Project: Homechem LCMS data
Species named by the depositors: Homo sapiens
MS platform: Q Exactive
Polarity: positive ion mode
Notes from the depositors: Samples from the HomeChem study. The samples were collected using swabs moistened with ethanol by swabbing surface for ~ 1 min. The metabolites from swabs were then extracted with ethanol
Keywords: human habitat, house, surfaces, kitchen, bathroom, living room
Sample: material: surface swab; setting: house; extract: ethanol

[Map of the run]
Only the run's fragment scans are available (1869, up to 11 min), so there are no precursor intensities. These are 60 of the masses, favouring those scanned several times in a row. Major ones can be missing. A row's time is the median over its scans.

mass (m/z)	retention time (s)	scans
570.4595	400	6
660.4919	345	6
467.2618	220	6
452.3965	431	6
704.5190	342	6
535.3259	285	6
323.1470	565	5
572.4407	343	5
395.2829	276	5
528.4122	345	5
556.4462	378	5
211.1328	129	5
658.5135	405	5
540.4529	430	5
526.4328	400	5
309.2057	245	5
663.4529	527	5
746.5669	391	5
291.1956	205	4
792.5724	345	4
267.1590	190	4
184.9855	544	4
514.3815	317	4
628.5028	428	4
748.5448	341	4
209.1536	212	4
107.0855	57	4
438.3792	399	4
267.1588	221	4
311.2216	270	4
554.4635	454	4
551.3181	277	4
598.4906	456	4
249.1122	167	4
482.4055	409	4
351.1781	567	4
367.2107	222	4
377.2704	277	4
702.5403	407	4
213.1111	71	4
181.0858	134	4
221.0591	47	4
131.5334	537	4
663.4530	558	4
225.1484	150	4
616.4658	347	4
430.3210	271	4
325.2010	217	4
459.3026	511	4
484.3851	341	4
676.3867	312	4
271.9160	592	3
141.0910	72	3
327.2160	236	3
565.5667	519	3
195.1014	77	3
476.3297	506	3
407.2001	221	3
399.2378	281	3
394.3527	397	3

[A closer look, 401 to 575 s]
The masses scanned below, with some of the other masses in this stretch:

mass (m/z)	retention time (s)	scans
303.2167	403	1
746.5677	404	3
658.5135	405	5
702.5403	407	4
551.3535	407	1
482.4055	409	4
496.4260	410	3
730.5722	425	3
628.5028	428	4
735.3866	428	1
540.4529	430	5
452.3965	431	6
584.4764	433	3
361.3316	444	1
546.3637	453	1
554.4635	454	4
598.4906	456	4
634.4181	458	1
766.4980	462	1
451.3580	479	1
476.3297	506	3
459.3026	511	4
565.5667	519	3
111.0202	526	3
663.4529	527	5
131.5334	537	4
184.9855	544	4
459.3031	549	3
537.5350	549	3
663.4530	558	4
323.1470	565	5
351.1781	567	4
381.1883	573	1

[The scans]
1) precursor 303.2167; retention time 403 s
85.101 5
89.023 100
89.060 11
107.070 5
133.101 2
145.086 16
Fragments: 145.086 C7H13O3+, 107.070 C4H11O3+, 89.060 C4H9O2+, 89.023 C3H5O3+. Ion C16H31O5+, likely [M+H]+ of C16H30O5; structure open.

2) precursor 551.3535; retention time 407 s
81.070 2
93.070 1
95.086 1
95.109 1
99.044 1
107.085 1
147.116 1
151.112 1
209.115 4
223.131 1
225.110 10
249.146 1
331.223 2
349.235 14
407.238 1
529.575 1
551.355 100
Fragments with one fitting formula: 151.112 C10H15O+, 107.085 C8H11+, 95.086 C7H11+, 93.070 C7H9+, 81.070 C6H9+. Tentative formulas, best first: C29H52NaO8+, score 0.09. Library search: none.

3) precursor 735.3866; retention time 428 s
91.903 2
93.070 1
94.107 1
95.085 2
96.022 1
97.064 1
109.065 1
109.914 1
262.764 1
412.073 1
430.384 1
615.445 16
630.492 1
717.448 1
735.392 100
Fragments with one fitting formula: 109.065 C7H9O+, 95.085 C7H11+, 93.070 C7H9+. No formula scored well. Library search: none.

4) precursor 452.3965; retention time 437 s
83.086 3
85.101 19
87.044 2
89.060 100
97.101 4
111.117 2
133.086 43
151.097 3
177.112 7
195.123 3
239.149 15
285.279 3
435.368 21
Peaks explained: 435.368 C24H51O6+, 85.101 C6H13+. Tentatively CCCCCCCCCCCCCCOCCOCCOCCOCCOCCO or a related isomer (C24H50O6, [M+NH4]+). Class: Organooxygen compounds.

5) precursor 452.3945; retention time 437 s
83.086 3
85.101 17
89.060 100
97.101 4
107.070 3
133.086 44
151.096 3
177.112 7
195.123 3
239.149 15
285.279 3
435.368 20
Losses from the precursor: NH3 to 435.368. Fragment formulas: 435.368 C24H51O6+, 85.101 C6H13+. Likely CCCCCCCCCCCCCCOCCOCCOCCOCCOCCO or a close isomer (C24H50O6, [M+NH4]+).

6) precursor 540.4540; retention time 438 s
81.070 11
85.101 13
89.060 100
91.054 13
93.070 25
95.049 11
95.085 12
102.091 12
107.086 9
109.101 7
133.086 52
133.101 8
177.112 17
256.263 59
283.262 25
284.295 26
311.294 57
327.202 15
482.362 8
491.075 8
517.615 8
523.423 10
Fragments with one fitting formula: 133.086 C6H13O3+, 93.070 C7H9+, 91.054 C7H7+, 89.060 C4H9O2+, 85.101 C6H13+. Often a marker: 133.086 (polyethylene glycol unit), 89.060 (polyethylene glycol unit); isomers are possible. No formula scored well. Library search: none.

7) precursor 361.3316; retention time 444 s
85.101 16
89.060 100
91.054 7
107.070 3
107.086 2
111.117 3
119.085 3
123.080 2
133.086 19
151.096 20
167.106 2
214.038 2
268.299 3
Assigned ions: 151.096 C6H15O4+, 85.101 C6H13+. Likely 2-[2-(2-pentadecoxyethoxy)ethoxy]ethanol, CCCCCCCCCCCCCCCOCCOCCOCCO or a close isomer (C21H44O4, [M+H]+).

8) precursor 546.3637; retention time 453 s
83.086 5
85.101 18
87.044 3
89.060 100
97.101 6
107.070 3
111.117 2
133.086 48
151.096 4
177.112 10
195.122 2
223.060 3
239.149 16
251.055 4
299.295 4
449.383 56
Fragments: 449.383 C25H53O6+, 239.149 C10H23O6+, 177.112 C8H17O4+, 133.086 C6H13O3+, 89.060 C4H9O2+, 85.101 C6H13+. Ion C25H56NO9S+, likely [M+NH4]+ of C25H52O9S; structure open.
Chance of each structure for C25H52O9S [M+NH4]+: CCCCCCCCCCCCCCCOCCOCCOCCOCCOCCOS(=O)(=O)O (47%); something else (53%)

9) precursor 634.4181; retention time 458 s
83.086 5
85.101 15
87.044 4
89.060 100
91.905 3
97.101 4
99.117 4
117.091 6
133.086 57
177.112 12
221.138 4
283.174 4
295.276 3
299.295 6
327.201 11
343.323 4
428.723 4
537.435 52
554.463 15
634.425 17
Fragments: 537.435 C29H61O8+, 133.086 C6H13O3+, 89.060 C4H9O2+, 85.101 C6H13+. Ion C29H64NO11S+, likely [M+NH4]+ of C29H60O11S; structure open.
Chance of each structure for C29H60O11S [M+NH4]+: CCCCCCCCCCCCCCCOCCOCCOCCOCCOCCOCCOCCOS(=O)(=O)O (in silico) (15%); something else (85%)

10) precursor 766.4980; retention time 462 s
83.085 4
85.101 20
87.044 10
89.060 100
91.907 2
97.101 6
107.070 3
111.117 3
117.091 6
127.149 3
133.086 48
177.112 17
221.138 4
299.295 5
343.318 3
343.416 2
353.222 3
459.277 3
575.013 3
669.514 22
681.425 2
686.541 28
Losses from the precursor: SO3 to 686.541. Fragments with one fitting formula: 133.086 C6H13O3+, 97.101 C7H13+, 89.060 C4H9O2+, 87.044 C4H7O2+, 85.101 C6H13+. Often a marker: 133.086 (polyethylene glycol unit), 89.060 (polyethylene glycol unit); isomers are possible. No formula scored well. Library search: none.

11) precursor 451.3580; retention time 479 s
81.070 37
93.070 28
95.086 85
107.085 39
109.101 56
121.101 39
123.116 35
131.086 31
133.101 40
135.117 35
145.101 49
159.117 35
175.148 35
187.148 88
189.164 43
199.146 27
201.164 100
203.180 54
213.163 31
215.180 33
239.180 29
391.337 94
Peaks explained: 391.337 C29H43+, 203.180 C15H23+, 201.164 C15H21+, 187.148 C14H19+, 109.101 C8H13+, 95.086 C7H11+. Composition C31H47O2+; not identified further. Class: Prenol lipids.

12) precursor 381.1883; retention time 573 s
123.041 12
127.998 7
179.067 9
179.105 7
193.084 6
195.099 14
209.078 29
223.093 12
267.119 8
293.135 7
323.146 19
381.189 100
Assigned product ions: 323.146 C15H24NaO6+, 223.093 C10H16NaO4+, 209.078 C9H14NaO4+, 195.099 C9H16NaO3+, 179.067 C8H12NaO3+, 123.041 C5H8NaO2+. Tentative composition C18H30NaO7+.

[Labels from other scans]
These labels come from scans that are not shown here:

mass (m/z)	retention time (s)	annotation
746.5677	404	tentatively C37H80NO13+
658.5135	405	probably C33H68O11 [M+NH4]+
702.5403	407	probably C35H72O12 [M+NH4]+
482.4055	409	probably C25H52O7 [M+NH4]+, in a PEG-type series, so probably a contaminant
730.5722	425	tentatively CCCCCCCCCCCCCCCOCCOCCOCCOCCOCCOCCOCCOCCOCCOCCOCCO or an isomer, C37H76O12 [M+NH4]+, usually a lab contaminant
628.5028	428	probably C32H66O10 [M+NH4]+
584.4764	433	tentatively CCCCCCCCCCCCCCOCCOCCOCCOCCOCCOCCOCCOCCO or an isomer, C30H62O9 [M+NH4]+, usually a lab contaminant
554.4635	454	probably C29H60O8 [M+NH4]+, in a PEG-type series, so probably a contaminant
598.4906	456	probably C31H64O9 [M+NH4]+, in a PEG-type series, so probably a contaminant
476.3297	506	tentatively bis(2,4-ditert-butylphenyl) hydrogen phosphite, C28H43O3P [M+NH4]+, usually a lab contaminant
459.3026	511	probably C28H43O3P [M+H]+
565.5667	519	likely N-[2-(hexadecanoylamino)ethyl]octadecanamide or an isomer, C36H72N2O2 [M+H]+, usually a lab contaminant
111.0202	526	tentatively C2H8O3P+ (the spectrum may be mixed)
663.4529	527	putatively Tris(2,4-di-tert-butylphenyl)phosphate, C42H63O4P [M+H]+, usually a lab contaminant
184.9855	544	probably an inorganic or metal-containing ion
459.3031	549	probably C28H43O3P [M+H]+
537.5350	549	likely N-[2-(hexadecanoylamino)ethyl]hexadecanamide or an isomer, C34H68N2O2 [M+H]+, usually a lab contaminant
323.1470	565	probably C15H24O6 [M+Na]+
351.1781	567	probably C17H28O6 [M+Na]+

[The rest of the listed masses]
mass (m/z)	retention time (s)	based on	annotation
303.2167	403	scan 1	probably C16H30O5 [M+H]+
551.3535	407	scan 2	not assigned
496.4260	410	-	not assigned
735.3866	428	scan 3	not assigned
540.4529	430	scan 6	not assigned
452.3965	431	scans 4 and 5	likely CCCCCCCCCCCCCCOCCOCCOCCOCCOCCO or an isomer, C24H50O6 [M+NH4]+, usually a lab contaminant
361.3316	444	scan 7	likely 2-[2-(2-pentadecoxyethoxy)ethoxy]ethanol or an isomer, C21H44O4 [M+H]+, usually a lab contaminant
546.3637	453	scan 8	probably C25H52O9S [M+NH4]+, in a PEG-type series, so probably a contaminant
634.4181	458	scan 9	probably C29H60O11S [M+NH4]+, in a PEG-type series, so probably a contaminant
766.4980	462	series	likely an ethoxylated polymer, in a series 44.026 Da apart in neutral mass
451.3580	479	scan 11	C31H47O2+
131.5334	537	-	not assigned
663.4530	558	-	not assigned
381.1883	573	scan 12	tentatively C18H30NaO7+